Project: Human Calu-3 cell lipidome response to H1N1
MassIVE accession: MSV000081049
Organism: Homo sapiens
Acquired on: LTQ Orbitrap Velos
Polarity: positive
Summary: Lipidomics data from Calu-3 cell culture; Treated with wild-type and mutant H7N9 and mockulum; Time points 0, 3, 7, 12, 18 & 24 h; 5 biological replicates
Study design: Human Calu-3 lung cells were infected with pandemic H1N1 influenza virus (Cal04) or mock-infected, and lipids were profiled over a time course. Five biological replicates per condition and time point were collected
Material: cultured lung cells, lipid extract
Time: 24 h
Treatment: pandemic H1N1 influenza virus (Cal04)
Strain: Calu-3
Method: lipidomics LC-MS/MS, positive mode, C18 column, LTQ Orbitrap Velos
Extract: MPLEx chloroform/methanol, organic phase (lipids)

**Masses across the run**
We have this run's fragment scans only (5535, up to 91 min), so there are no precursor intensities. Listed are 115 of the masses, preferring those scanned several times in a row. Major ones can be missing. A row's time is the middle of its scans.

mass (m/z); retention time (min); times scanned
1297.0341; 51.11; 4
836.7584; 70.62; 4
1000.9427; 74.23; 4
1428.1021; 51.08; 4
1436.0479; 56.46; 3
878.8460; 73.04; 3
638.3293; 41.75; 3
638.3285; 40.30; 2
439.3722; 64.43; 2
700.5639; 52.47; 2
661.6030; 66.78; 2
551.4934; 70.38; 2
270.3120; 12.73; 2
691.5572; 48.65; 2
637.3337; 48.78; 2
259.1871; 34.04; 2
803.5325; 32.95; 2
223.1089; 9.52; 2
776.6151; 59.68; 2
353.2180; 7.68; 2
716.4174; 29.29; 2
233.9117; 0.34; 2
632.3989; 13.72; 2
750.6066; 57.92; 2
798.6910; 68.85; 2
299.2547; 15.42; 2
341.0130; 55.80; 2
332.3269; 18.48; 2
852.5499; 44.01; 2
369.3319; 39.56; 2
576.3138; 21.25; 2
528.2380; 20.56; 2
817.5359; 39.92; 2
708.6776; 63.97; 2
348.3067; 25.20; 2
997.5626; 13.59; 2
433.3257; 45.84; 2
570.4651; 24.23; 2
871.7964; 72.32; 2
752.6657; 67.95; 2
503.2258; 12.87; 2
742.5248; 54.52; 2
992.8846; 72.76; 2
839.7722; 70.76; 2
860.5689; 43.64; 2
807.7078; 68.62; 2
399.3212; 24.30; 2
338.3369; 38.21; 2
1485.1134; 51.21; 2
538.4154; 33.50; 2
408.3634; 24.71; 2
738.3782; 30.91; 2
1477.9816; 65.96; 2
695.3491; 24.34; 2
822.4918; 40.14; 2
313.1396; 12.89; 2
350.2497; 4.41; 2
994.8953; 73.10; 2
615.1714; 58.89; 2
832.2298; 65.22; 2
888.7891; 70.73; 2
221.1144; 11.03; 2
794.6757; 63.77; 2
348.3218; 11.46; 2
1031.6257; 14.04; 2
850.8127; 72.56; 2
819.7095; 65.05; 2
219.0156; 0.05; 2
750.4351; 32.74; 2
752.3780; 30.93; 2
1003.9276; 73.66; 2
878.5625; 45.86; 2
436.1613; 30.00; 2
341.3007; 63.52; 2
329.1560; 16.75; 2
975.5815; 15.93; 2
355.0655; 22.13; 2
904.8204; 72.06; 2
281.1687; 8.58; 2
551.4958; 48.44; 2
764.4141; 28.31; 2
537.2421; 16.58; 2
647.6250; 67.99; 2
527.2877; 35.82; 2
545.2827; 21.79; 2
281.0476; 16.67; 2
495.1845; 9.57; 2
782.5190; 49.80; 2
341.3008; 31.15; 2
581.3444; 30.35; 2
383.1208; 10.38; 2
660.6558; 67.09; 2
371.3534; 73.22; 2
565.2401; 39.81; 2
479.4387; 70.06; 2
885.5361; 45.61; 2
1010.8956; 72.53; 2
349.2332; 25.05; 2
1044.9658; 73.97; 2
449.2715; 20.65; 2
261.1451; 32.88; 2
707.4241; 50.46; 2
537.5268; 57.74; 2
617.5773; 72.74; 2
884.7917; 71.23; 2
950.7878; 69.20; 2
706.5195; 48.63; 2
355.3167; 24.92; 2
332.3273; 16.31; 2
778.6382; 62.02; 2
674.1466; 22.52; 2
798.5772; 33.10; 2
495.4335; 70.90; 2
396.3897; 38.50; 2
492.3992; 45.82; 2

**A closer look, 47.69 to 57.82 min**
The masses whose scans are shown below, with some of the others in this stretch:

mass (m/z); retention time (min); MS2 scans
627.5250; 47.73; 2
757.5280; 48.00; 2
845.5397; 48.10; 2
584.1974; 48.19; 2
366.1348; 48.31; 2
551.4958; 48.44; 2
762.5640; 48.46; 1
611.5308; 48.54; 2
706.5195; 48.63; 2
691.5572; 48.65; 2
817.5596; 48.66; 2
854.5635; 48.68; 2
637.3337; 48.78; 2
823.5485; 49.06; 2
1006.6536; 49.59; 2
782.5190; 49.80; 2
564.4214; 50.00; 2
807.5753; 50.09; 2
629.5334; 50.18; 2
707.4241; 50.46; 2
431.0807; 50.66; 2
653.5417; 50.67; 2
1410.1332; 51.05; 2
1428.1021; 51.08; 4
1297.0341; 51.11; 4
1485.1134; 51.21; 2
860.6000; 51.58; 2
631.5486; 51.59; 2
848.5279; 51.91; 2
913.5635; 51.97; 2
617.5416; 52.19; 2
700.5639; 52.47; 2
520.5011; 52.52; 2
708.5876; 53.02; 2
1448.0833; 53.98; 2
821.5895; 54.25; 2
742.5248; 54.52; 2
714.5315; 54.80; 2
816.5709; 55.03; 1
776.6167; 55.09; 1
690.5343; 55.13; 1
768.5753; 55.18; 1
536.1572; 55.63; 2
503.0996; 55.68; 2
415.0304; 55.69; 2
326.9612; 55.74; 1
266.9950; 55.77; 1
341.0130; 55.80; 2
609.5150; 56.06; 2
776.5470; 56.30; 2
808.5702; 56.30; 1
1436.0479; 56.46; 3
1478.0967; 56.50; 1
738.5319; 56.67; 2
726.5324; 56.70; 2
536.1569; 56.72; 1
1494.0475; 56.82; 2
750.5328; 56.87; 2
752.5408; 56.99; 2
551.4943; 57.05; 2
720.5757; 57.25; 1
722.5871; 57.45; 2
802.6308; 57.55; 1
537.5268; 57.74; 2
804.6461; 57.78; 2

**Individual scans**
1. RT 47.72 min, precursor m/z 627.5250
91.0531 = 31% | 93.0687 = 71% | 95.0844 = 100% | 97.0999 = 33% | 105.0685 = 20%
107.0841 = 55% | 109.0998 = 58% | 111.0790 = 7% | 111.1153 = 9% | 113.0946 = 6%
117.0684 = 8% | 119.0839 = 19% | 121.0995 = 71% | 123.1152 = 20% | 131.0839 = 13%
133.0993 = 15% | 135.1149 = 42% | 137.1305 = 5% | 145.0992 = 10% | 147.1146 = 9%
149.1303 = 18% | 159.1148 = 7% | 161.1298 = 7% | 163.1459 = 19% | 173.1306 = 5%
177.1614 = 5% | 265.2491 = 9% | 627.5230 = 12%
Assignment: Best ion formula, uncertain: C41H69O4+. The selected precursor is its M+2 isotope peak.

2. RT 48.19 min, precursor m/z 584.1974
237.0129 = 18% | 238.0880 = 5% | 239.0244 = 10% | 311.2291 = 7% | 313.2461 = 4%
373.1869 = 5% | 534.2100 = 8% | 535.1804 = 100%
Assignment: Best ion formula, uncertain: C26H34NO14+. A better scan would help confirm this.

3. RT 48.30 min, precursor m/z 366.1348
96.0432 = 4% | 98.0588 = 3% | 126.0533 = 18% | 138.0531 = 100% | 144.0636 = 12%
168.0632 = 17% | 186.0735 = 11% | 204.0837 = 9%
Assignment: Ranked ion formulas (unconfirmed): C16H25NNaO5S+ 0.11.

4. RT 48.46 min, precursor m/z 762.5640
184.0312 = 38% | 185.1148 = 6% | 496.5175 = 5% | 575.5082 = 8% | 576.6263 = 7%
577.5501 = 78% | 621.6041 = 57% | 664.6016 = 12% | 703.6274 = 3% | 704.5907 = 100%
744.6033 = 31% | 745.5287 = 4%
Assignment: Best ion formula, uncertain: C41H81NO9P+. Estimated probability 0.58.

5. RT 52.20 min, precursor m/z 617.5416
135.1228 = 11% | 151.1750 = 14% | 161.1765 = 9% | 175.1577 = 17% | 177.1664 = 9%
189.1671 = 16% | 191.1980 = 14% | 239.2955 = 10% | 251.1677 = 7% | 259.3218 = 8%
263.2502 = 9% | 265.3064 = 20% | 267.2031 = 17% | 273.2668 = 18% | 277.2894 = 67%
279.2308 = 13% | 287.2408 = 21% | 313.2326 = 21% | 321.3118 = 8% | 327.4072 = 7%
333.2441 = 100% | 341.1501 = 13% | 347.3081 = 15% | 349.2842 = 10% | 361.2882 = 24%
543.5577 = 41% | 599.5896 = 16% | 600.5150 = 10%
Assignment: Neutral losses: NH3 to 600.5150. Fragments with one fitting formula: 161.1765 C7H21N4+.

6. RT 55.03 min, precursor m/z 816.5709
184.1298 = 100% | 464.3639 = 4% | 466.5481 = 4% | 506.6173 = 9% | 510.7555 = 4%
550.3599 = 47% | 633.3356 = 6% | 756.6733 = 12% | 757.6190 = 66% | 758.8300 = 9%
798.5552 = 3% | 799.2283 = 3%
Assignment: Best ion formula, uncertain: C44H83NO10P+. A better scan would help confirm this. Much of the strong signal is not assigned to this ion.

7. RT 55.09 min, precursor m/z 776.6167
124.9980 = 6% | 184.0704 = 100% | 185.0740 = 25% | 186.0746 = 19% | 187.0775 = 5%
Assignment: Best ion formula, uncertain: C43H87NO8P+. A better scan would help confirm this.

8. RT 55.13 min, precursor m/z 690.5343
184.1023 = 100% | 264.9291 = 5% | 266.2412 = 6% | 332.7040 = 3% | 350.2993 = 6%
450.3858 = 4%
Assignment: Best ion formula, uncertain: C38H75NO7P+. The selected precursor is its M+2 isotope peak.

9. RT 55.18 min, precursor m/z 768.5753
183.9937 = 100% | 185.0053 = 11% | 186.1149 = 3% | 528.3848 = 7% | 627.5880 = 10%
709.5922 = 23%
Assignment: Best ion formula, uncertain: C40H83NO10P+. A better scan would help confirm this. Estimated probability 0.70.

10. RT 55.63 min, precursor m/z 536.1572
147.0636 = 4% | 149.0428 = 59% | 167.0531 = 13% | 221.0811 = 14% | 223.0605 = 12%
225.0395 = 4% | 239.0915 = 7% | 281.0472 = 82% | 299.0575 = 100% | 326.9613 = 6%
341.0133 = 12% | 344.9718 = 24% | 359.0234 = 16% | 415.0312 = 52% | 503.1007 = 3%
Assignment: Likely siloxane background ion. Estimated probability 0.95.

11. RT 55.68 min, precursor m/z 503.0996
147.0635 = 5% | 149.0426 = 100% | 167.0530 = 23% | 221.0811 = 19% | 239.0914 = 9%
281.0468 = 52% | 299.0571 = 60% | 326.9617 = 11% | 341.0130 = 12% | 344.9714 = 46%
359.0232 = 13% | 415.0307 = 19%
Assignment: Likely siloxane background ion. Estimated probability 0.95.

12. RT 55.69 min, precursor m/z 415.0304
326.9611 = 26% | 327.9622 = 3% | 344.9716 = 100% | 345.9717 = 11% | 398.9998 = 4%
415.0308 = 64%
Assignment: Likely inorganic or metal-containing ion. Estimated probability 0.80.

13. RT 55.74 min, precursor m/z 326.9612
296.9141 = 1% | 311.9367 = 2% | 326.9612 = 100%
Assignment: Likely inorganic or metal-containing ion. A better scan would help confirm this. Estimated probability 0.78.

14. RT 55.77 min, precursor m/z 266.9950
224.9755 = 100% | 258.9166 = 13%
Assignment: Likely inorganic or metal-containing ion. Estimated probability 0.80.

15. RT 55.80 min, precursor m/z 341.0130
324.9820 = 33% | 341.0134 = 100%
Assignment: Ranked ion formulas (unconfirmed): C13H9O11+ 0.33; C7H10N4O10P+ 0.15.

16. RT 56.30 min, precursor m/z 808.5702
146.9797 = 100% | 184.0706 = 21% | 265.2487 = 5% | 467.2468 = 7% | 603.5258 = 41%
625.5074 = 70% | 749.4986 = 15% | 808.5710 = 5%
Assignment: Best ion formula, uncertain: C42H83NO11P+. This spectrum alone may not be enough to confirm it. Estimated probability 0.62.
Peak assignments: 146.9797 C3HNO6+• | 749.4986 C39H74O11P+ | 808.5710 C42H83NO11P+ precursor
Possible structures for C42H82NO11P [M+H]+ (probability): CCCCCCCCCCCCCCCC(=O)OCC(COP(=O)([O-])OCC[N+](C)(C)C)OC(=O)CCCCCCCC1OOC(CCCCCCCC)O1, p=18% | other, p=82%

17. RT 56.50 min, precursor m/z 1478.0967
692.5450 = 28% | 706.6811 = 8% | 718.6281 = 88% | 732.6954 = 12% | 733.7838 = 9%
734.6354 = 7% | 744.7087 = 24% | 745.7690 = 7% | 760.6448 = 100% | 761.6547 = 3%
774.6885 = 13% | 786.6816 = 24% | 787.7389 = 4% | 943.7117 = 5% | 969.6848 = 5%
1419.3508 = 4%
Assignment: Best ion formula, uncertain: C82H156N2NaO14P2+. Another ion of the same compound would help confirm this. Much of the strong signal is not assigned to this ion.

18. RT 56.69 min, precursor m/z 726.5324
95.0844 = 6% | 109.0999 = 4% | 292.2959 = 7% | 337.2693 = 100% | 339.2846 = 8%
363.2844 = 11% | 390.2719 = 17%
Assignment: Best ion formula, uncertain: C39H76NNaO7P+. The selected precursor is its M+2 isotope peak.

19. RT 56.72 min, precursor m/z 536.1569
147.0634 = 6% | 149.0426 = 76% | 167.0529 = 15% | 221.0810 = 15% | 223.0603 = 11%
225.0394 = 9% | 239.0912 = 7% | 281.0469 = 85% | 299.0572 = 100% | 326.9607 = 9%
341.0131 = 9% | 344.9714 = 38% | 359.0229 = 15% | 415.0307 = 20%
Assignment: Likely siloxane background ion. Estimated probability 0.95.

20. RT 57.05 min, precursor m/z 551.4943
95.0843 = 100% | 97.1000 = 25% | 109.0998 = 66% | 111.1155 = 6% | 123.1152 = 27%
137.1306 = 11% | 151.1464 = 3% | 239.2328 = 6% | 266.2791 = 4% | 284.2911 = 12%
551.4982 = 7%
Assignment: Best ion formula, uncertain: C35H65O4+. The selected precursor is its M+2 isotope peak.

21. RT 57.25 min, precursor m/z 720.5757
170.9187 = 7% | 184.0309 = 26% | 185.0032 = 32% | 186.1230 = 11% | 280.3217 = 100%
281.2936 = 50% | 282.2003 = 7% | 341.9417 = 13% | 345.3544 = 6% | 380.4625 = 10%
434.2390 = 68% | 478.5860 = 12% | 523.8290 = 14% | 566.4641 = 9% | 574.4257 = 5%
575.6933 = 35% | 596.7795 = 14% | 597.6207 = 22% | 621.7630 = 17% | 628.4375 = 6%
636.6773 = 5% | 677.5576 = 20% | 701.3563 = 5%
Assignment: Best ion formula, uncertain: C43H78NO7+. A better scan would help confirm this. Much of the strong signal is not assigned to this ion.

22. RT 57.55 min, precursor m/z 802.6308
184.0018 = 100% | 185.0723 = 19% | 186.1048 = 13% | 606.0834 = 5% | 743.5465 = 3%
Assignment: Composition C45H89NO8P+; not identified further. A better scan would help confirm this.

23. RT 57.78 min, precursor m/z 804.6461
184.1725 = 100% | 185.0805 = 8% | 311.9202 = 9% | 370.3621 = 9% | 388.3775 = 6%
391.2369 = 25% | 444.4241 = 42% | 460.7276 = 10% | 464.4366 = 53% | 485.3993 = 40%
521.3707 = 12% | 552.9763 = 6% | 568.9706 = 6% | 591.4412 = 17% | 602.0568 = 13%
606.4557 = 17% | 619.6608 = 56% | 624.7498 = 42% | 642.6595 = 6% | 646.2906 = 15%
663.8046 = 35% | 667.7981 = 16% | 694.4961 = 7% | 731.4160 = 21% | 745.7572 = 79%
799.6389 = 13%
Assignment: Composition C45H91NO8P+; not identified further. A better scan would help confirm this. Much of the strong signal is not assigned to this ion.

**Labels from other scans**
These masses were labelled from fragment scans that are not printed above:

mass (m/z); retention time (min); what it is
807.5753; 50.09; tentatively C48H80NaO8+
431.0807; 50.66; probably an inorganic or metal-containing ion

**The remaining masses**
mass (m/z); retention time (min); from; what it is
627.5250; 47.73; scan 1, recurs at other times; perhaps an isotope peak of C41H69O4+ (perhaps background, or a peak's tail)
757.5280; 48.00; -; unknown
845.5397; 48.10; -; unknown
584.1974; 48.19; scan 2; tentatively C26H34NO14+
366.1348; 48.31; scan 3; unknown
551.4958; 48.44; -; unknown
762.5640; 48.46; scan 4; tentatively C41H81NO9P+
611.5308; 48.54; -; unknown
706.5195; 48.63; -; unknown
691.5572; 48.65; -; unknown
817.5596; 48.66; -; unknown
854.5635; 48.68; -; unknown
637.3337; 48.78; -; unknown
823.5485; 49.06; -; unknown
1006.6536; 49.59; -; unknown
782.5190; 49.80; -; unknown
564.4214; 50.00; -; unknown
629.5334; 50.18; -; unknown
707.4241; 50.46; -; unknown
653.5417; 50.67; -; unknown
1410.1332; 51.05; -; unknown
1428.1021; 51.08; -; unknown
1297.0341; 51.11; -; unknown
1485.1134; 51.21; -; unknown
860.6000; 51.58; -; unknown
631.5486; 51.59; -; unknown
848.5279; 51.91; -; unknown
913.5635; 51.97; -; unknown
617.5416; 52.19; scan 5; unknown
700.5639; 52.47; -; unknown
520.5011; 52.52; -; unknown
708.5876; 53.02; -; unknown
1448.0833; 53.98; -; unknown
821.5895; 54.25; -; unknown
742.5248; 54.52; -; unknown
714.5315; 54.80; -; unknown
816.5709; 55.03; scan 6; tentatively C44H83NO10P+ (the spectrum may be mixed)
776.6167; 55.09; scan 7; tentatively C43H87NO8P+
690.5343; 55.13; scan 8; perhaps an isotope peak of C38H75NO7P+
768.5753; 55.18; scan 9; tentatively C40H83NO10P+
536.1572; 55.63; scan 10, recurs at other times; probably a siloxane background ion (perhaps background, or a peak's tail)
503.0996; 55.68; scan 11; probably a siloxane background ion
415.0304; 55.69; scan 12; probably an inorganic or metal-containing ion
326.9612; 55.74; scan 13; probably an inorganic or metal-containing ion
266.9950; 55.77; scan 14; probably an inorganic or metal-containing ion
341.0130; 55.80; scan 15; unknown
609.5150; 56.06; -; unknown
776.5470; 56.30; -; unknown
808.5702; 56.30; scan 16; tentatively C42H83NO11P+
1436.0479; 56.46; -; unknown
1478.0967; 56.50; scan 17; tentatively C82H156N2NaO14P2+ (the spectrum may be mixed)
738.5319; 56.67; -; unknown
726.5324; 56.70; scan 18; perhaps an isotope peak of C39H76NNaO7P+
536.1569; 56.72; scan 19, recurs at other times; probably a siloxane background ion (perhaps background, or a peak's tail)
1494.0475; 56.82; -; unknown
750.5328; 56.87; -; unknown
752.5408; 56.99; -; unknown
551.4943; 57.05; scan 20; perhaps an isotope peak of C35H65O4+
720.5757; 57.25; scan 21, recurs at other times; tentatively C43H78NO7+ (the spectrum may be mixed) (perhaps background, or a peak's tail)
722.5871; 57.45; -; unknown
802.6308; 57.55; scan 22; probably C45H89NO8P+
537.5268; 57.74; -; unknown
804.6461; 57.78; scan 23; probably C45H91NO8P+ (the spectrum may be mixed)